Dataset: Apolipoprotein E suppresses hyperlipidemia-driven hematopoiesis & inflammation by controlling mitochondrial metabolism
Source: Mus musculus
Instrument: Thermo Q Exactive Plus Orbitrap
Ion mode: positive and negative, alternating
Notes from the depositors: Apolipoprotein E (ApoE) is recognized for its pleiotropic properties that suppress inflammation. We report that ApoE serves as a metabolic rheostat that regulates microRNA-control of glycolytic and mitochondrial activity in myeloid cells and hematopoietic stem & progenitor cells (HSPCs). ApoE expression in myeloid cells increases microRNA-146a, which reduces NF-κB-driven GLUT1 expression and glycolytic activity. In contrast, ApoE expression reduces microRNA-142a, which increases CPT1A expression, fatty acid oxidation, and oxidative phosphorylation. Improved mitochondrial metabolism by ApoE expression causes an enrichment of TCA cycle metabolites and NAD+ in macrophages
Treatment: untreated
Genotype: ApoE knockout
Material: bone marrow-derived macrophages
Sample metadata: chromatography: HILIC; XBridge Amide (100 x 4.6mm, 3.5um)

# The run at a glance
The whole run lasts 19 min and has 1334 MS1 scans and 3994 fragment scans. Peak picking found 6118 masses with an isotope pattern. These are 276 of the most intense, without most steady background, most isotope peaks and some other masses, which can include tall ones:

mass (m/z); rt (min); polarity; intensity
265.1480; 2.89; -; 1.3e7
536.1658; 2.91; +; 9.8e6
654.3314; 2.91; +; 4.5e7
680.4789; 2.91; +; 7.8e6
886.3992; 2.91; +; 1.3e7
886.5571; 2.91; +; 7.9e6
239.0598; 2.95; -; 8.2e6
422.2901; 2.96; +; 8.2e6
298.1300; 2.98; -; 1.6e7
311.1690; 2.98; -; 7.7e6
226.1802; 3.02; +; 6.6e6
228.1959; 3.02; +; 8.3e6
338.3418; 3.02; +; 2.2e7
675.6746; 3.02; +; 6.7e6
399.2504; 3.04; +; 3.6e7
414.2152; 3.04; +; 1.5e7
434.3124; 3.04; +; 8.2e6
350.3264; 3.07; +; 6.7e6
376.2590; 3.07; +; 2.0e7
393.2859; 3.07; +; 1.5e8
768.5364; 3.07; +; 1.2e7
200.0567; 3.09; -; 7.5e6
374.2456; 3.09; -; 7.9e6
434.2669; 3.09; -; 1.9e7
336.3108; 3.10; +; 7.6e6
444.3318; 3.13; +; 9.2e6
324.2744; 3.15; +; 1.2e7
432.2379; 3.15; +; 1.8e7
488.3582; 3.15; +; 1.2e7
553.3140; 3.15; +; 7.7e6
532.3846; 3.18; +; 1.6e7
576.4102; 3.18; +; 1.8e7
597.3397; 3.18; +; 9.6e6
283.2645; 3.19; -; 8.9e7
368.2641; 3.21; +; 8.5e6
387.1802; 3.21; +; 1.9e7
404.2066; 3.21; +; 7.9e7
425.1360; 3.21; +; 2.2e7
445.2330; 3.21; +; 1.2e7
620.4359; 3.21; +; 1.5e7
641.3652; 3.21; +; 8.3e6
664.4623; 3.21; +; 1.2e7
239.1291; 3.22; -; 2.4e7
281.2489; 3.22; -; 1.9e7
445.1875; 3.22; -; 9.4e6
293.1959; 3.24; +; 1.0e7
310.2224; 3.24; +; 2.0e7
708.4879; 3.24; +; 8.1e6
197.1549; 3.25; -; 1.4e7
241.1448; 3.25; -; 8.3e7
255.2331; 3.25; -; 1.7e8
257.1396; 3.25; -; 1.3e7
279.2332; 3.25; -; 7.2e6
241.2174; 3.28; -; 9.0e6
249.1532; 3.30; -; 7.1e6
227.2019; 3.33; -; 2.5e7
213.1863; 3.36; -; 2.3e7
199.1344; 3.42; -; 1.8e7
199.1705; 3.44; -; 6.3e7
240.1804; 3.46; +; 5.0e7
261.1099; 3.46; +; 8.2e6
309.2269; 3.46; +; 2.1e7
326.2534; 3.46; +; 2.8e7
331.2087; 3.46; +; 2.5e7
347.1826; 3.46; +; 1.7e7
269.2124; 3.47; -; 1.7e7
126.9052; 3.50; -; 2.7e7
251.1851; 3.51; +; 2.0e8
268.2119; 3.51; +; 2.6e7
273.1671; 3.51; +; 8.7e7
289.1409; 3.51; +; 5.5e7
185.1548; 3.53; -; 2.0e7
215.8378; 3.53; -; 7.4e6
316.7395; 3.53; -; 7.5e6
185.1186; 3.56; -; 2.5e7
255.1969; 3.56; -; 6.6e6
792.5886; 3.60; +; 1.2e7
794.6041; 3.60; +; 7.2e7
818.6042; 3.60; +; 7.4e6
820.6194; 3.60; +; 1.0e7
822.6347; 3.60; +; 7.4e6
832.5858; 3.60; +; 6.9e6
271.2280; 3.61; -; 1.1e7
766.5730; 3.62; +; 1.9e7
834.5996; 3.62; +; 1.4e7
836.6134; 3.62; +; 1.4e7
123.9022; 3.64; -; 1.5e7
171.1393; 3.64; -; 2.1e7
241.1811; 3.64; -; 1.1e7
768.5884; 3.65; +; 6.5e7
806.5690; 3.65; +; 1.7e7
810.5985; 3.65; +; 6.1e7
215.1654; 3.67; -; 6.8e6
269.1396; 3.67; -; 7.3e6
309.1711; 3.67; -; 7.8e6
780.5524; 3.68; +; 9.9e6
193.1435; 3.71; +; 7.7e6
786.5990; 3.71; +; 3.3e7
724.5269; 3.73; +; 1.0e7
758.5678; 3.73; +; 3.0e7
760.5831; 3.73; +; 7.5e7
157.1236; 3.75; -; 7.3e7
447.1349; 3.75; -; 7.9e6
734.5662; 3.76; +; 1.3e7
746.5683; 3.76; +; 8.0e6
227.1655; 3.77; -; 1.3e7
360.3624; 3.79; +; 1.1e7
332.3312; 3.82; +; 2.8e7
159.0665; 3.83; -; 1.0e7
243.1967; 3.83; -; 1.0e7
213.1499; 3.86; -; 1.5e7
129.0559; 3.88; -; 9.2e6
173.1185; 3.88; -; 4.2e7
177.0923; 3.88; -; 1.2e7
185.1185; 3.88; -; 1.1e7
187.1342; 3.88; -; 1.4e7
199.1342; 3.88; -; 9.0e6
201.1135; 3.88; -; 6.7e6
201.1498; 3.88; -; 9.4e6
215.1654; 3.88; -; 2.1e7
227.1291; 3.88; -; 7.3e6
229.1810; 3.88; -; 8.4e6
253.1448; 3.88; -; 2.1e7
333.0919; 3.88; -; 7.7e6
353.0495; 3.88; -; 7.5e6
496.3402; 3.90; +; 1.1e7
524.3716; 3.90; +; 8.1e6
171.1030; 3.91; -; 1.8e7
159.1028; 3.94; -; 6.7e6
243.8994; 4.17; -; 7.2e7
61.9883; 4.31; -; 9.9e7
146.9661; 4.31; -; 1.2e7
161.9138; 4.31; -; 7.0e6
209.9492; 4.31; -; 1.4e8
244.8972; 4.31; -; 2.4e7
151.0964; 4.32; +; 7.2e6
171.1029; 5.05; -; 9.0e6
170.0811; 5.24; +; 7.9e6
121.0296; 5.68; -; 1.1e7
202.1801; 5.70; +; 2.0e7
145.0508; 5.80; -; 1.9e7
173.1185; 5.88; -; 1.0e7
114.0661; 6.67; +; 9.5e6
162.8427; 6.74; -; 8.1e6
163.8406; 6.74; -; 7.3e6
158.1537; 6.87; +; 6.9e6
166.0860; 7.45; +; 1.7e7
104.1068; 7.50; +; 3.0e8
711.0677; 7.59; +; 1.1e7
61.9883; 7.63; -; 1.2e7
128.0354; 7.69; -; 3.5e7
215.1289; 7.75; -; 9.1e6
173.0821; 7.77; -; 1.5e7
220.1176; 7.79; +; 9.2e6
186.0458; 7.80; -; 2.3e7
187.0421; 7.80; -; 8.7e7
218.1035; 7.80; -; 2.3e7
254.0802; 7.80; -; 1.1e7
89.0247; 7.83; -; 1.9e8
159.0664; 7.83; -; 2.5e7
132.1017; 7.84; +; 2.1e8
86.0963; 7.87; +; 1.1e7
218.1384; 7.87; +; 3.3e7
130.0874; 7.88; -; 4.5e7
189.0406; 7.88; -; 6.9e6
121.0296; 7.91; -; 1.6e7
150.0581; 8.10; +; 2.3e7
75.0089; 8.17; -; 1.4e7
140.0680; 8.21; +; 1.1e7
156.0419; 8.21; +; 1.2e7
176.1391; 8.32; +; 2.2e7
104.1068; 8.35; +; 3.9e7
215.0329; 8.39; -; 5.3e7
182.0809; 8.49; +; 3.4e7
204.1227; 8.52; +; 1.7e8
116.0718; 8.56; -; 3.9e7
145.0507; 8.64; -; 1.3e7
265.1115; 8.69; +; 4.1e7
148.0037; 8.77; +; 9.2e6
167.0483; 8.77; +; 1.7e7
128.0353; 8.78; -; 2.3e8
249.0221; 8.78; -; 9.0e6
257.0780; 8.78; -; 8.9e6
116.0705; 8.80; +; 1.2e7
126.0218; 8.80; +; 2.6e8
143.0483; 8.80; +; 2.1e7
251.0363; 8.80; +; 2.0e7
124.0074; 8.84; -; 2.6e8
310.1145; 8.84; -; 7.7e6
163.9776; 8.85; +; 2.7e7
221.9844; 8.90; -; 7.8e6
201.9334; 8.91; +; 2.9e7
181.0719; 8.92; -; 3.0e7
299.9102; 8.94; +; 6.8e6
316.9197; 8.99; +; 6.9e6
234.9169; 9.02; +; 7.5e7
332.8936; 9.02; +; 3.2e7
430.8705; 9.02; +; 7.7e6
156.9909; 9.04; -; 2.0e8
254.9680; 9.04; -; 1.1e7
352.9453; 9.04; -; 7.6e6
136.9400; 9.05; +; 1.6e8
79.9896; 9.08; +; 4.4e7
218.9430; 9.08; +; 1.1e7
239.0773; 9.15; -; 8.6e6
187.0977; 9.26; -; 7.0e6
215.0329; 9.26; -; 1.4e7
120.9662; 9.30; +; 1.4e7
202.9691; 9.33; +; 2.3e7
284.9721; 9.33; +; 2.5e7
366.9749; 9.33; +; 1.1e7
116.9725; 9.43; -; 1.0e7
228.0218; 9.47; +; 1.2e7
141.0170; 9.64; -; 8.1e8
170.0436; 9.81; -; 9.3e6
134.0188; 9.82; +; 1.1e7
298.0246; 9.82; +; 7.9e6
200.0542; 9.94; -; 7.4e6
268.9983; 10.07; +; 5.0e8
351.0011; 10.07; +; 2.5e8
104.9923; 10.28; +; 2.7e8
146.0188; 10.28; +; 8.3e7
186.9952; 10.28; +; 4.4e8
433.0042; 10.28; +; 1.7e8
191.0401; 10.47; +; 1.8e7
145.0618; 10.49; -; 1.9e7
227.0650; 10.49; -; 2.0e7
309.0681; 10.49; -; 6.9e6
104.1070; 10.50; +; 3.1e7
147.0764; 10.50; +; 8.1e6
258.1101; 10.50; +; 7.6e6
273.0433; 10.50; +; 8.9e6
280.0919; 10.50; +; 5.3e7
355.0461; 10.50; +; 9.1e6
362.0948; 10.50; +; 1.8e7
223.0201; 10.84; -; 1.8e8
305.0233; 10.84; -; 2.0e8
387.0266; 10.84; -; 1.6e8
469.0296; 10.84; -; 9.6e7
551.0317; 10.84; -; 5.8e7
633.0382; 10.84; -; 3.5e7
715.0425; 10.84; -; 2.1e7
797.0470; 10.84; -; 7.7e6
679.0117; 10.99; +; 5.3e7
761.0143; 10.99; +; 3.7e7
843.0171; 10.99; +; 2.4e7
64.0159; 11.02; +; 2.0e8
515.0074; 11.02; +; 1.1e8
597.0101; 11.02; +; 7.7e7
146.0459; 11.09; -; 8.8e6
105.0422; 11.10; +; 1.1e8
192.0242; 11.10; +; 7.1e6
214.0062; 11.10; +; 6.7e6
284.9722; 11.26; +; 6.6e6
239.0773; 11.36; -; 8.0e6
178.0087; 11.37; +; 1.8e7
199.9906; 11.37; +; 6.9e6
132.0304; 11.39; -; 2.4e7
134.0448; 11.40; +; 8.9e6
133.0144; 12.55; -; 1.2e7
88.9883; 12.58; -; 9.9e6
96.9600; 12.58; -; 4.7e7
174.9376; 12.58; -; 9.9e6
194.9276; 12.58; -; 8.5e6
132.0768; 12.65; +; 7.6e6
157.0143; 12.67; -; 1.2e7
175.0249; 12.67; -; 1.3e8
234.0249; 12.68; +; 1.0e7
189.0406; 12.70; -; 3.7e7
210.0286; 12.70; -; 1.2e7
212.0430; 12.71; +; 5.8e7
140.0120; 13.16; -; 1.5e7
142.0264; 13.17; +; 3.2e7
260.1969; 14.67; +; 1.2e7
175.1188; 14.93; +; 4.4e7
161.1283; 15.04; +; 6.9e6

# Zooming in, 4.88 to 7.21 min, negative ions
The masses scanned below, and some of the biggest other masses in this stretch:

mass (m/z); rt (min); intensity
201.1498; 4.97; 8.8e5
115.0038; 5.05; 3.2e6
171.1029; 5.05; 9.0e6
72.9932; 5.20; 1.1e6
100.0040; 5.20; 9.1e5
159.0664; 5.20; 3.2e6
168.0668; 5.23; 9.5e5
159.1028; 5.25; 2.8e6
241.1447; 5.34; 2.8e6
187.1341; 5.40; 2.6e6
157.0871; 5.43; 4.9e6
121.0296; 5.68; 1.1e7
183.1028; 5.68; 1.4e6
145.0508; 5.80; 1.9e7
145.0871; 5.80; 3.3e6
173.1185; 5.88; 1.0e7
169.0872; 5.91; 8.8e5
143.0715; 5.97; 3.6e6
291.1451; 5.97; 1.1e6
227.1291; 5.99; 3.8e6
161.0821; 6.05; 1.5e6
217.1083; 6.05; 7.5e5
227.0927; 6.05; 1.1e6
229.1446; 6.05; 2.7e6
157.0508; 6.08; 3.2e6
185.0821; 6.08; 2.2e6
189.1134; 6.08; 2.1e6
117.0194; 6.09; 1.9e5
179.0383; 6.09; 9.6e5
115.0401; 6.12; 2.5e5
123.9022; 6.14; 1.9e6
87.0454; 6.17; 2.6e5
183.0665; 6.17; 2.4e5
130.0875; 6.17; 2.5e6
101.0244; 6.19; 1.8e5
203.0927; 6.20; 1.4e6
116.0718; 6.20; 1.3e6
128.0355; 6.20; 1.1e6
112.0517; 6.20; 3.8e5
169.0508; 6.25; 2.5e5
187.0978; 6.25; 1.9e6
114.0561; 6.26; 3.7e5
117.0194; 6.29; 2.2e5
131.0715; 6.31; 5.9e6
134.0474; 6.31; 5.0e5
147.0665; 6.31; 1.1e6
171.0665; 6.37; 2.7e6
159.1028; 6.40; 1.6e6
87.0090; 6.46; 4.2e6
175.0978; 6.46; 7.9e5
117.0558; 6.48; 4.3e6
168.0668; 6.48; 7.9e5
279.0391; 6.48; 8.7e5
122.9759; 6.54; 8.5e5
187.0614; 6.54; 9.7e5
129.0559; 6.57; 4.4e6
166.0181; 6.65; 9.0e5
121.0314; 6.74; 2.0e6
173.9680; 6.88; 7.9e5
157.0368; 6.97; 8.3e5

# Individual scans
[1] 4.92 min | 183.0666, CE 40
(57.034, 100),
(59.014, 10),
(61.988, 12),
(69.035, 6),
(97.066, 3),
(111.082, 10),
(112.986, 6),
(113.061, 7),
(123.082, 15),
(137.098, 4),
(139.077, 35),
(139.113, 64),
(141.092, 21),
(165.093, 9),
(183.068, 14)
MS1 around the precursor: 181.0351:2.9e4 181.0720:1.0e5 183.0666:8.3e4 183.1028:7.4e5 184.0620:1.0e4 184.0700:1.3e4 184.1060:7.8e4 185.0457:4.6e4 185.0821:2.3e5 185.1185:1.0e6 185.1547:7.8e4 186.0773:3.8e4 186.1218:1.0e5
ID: Assigned product ions: 139.077 C8H11O2-, 111.082 C7H11O-, 59.014 C2H3O2-, 57.034 C3H5O-. Composition C9H11O4-; not identified further.

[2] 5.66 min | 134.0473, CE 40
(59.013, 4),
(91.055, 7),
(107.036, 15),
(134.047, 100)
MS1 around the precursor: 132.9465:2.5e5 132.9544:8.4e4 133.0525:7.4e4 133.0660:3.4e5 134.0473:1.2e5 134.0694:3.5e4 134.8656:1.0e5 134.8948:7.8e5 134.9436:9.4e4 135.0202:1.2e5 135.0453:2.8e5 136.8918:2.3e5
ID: Composition C5H4N5-; not identified further.

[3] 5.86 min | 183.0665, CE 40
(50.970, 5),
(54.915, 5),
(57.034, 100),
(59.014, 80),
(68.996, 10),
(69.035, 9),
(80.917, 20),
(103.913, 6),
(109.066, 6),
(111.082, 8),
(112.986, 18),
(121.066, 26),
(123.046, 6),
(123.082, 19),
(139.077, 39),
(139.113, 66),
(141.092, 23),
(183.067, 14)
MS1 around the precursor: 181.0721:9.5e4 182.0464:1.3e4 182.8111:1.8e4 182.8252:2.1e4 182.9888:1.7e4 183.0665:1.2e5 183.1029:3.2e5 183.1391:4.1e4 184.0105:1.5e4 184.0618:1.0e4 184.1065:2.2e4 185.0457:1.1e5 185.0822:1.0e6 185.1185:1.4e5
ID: Assigned product ions: 59.014 C2H3O2-, 57.034 C3H5O-. Composition C9H11O4-; not identified further.

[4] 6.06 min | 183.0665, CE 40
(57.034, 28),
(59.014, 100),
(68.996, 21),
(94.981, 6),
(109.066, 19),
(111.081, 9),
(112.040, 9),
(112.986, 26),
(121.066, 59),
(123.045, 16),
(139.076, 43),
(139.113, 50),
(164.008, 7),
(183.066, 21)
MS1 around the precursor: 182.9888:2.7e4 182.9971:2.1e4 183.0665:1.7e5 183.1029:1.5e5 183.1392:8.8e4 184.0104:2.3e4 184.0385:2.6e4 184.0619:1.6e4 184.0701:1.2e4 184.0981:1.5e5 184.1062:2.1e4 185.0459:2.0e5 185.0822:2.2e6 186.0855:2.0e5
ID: Assigned product ions: 139.076 C8H11O2-, 121.066 C8H9O-, 59.014 C2H3O2-, 57.034 C3H5O-. Composition C9H11O4-; not identified further.

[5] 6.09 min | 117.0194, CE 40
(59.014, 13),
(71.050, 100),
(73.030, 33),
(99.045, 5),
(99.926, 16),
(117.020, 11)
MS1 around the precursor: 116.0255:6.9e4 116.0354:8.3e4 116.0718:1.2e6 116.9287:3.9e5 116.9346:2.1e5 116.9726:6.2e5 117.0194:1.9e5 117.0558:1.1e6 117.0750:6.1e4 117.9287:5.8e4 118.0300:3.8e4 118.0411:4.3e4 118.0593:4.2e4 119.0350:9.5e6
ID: Fragment formulas: 73.030 C3H5O2-, 59.014 C2H3O2-. Composition C4H5O4-; not identified further. The spectrum may be mixed.

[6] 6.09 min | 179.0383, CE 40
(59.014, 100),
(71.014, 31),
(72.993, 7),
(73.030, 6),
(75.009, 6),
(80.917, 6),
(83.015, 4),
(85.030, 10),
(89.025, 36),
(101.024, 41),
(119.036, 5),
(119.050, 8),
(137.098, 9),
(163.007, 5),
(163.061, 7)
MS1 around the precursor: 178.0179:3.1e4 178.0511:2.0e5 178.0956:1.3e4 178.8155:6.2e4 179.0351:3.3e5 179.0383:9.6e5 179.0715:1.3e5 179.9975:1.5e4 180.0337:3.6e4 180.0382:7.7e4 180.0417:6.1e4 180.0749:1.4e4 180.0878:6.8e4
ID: Assigned ions: 101.024 C4H5O3-, 89.025 C3H5O3-, 71.014 C3H3O2-, 59.014 C2H3O2-. Likely formula C6H12O4S ([M-H]-, ion C6H11O4S-).
Chance of each structure for C6H12O4S [M-H]-: S5-methyl-5-thio-ribose, CSCC1OC(O)C(O)C1O 22%; 2-(hydroxymethyl)-5-methylsulfanyloxolane-3,4-diol, CSC1OC(CO)C(O)C1O 12%; 2-(hydroxymethyl)-5-sulfanyloxane-3,4-diol, OCC1OCC(S)C(O)C1O 3%; 2-(sulfanylmethyl)oxane-3,4,5-triol, OC1COC(CS)C(O)C1O (in silico) 3%; something else 60%

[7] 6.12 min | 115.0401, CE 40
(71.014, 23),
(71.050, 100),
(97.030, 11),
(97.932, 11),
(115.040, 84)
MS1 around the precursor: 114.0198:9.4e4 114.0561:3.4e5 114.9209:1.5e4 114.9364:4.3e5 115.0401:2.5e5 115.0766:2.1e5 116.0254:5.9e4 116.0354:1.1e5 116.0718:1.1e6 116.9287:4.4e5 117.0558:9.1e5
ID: Peaks explained: 71.050 C4H7O-, 71.014 C3H3O2-. Likely formula C5H8O3 ([M-H]-, ion C5H7O3-).
Chance of each structure for C5H8O3 [M-H]-: Levulinic acid, CC(=O)CCC(=O)O 17%; 5-oxopentanoate, O=CCCCC(=O)O 15%; something else 68%

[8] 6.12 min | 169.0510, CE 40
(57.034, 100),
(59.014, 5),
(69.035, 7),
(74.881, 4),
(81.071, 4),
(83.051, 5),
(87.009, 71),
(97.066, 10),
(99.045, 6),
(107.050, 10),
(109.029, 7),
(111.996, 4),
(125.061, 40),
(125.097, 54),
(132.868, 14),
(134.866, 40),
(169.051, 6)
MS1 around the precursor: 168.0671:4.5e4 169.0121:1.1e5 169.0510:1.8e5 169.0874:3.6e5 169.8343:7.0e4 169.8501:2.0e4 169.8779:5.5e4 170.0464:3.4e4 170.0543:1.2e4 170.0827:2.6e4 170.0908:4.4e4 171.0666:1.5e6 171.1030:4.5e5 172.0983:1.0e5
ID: Fragments: 125.061 C7H9O2-, 109.029 C6H5O2-, 107.050 C7H7O-, 97.066 C6H9O-, 87.009 C3H3O3-, 57.034 C3H5O-. Composition C8H9O4-; not identified further.

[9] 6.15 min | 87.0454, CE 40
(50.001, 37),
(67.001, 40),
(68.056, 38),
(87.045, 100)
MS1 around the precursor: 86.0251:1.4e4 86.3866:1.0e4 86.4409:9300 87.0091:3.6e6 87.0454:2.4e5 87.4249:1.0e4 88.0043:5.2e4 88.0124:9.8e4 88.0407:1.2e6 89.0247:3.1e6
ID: Tentative composition C4H7O2-. A better scan would help confirm this. The spectrum may be mixed.

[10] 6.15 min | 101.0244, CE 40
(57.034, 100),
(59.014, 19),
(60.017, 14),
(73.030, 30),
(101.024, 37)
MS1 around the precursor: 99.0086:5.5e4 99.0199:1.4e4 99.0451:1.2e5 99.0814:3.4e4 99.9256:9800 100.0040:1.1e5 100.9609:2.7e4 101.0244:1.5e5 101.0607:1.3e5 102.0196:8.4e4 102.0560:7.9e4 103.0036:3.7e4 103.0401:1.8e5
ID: Fragment formulas: 73.030 C3H5O2-, 59.014 C2H3O2-, 57.034 C3H5O-. Composition C4H5O3-; not identified further.

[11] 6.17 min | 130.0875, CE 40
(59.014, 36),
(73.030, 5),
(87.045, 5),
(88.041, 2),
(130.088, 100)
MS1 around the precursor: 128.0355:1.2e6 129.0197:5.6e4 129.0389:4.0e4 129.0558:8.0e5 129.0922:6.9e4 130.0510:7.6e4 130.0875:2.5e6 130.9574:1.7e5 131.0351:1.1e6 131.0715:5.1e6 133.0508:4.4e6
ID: Fragment formulas: 88.041 C3H6NO2-, 87.045 C4H7O2-, 73.030 C3H5O2-, 59.014 C2H3O2-. Composition C6H12NO2-; not identified further.

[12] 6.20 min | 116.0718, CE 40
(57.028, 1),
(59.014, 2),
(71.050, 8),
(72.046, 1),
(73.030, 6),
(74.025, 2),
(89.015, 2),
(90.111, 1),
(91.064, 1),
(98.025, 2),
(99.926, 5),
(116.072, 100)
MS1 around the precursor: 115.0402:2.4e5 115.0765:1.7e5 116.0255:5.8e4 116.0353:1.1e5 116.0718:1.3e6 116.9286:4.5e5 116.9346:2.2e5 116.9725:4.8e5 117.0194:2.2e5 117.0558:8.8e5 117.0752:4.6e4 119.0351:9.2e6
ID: Fragments: 74.025 C2H4NO2-, 73.030 C3H5O2-, 72.046 C3H6NO-, 71.050 C4H7O-, 59.014 C2H3O2-. Composition C5H10NO2-; not identified further.

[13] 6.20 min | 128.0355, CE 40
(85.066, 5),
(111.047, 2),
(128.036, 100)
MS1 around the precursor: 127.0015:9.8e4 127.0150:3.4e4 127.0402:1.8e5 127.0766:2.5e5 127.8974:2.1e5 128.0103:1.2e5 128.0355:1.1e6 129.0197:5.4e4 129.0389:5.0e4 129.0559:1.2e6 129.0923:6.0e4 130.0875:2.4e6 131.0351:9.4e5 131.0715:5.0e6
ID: Composition C5H6NO3-; not identified further. A better scan would help confirm this.

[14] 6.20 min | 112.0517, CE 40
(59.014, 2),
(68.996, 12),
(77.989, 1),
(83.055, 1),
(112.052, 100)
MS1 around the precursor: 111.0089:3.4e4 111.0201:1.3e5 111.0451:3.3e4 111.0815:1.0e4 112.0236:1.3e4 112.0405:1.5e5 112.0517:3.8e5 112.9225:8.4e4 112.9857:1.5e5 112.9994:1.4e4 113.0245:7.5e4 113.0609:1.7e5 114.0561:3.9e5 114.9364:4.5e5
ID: Composition C4H6N3O-; not identified further.

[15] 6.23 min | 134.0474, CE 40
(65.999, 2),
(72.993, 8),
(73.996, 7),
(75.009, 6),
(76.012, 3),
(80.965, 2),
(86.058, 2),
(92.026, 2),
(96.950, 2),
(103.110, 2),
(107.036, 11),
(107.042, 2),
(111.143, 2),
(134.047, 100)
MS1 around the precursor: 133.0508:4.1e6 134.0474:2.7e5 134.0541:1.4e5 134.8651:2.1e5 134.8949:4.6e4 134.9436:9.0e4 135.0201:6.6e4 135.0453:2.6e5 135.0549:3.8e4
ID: Fragment formulas: 107.036 C4H3N4-, 92.026 C4H2N3-. Composition C5H4N5-; not identified further.

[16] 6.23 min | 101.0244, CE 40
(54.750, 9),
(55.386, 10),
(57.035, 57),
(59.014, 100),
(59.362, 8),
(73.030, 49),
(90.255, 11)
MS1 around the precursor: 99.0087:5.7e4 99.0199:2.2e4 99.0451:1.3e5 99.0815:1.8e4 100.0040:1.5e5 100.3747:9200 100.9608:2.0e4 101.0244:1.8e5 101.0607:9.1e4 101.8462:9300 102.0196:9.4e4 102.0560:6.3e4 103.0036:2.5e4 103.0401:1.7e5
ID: Peaks explained: 73.030 C3H5O2-, 59.014 C2H3O2-, 57.035 C3H5O-. Composition C4H5O3-; not identified further.

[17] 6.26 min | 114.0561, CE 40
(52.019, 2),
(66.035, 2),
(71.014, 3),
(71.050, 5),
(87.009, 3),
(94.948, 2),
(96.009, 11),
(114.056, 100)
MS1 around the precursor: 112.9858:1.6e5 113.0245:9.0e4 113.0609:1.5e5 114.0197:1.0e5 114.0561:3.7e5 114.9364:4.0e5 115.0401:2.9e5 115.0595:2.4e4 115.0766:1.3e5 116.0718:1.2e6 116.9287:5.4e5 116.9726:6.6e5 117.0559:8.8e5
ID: Likely formula C5H9NO2 ([M-H]-, ion C5H8NO2-).

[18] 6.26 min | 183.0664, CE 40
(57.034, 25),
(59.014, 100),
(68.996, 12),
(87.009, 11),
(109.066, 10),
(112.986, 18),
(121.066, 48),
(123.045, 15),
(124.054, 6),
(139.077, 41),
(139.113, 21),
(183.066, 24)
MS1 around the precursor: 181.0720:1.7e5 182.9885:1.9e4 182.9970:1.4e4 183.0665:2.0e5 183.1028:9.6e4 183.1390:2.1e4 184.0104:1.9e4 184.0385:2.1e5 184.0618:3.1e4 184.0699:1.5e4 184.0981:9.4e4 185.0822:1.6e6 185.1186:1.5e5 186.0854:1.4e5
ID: Fragment formulas: 139.077 C8H11O2-, 121.066 C8H9O-, 59.014 C2H3O2-. Composition C9H11O4-; not identified further.

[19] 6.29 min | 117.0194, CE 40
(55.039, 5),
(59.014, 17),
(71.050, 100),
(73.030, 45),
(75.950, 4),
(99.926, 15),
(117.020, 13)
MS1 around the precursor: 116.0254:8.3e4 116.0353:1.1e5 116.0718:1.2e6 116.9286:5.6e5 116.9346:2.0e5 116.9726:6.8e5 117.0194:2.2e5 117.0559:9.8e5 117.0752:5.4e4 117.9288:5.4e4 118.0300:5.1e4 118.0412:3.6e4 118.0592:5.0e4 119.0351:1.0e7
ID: Composition C4H5O4-; not identified further. The spectrum may be mixed.

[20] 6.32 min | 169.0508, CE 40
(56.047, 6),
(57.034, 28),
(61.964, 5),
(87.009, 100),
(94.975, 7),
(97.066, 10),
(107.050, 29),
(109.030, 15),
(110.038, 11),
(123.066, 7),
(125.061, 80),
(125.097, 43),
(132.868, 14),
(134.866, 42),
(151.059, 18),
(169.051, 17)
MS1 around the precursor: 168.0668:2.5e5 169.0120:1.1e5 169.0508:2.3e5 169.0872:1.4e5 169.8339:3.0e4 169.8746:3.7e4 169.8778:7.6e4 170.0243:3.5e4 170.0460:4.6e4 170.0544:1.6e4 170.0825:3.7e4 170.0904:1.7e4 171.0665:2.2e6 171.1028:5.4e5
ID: Assigned ions: 125.061 C7H9O2-, 107.050 C7H7O-, 87.009 C3H3O3-, 57.034 C3H5O-. Composition C8H9O4-; not identified further.

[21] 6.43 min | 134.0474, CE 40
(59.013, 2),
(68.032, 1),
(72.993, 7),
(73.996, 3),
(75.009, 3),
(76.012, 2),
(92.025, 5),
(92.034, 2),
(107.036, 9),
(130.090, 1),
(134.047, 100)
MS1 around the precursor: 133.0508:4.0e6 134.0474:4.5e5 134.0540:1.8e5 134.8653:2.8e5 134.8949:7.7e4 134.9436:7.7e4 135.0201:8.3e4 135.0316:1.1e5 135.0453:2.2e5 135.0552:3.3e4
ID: Fragment formulas: 107.036 C4H3N4-, 92.025 C4H2N3-. Composition C5H4N5-; not identified further.

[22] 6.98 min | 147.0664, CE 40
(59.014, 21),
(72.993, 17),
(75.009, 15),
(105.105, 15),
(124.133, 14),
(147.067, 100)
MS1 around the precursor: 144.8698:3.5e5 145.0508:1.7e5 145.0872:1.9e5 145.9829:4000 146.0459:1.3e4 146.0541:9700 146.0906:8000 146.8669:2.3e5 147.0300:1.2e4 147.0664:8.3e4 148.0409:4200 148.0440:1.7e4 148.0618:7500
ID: Assigned ions: 75.009 C2H3O3-, 72.993 C2HO3-, 59.014 C2H3O2-. Composition C6H11O4-; not identified further.

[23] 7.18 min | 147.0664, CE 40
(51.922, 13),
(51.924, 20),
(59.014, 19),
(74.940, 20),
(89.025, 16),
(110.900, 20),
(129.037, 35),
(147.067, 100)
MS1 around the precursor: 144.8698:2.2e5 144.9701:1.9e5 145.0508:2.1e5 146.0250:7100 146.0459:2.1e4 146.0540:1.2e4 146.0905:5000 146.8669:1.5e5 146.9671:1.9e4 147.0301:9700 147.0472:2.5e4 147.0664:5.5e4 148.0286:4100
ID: Assigned ions: 89.025 C3H5O3-, 59.014 C2H3O2-. Composition C6H11O4-; not identified further. The spectrum may be mixed.

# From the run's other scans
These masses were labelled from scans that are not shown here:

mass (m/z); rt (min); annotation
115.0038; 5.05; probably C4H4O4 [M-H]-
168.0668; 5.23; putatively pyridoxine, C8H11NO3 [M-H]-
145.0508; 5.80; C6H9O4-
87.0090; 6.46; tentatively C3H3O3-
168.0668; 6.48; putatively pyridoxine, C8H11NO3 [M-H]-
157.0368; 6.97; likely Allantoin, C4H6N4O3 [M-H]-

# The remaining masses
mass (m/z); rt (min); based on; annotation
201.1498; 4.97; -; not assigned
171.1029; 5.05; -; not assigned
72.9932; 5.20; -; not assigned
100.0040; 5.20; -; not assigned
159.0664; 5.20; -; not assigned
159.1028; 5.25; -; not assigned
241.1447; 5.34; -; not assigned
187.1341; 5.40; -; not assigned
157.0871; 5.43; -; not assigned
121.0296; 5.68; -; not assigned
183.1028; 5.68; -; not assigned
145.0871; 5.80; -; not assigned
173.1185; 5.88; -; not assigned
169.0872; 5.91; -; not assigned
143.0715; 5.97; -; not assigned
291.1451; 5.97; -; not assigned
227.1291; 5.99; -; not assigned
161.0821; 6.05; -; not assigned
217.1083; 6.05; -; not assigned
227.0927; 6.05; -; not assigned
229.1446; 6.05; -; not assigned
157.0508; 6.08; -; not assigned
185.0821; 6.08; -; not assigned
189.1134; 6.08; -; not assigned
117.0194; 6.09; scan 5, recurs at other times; probably C4H5O4- (the spectrum may be mixed) (perhaps background, or a peak's tail)
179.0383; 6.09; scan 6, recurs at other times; probably C6H12O4S [M-H]- (perhaps background, or a peak's tail)
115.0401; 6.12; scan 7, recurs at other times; probably C5H8O3 [M-H]- (perhaps background, or a peak's tail)
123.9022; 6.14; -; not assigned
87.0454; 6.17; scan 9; tentatively C4H7O2- (the spectrum may be mixed)
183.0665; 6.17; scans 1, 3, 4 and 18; C9H11O4-
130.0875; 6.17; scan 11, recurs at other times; C6H12NO2- (perhaps background, or a peak's tail)
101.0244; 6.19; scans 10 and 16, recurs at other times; C4H5O3- (perhaps background, or a peak's tail)
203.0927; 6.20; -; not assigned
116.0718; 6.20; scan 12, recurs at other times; C5H10NO2- (perhaps background, or a peak's tail)
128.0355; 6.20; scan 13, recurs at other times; probably C5H6NO3- (perhaps background, or a peak's tail)
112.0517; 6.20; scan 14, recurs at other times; probably C4H6N3O- (perhaps background, or a peak's tail)
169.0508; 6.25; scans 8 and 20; C8H9O4-
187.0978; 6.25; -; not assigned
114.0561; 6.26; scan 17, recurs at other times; probably C5H9NO2 [M-H]- (perhaps background, or a peak's tail)
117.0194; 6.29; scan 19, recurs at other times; probably C4H5O4- (the spectrum may be mixed) (perhaps background, or a peak's tail)
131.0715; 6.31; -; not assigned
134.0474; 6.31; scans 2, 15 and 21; C5H4N5-
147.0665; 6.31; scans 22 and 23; C6H11O4-
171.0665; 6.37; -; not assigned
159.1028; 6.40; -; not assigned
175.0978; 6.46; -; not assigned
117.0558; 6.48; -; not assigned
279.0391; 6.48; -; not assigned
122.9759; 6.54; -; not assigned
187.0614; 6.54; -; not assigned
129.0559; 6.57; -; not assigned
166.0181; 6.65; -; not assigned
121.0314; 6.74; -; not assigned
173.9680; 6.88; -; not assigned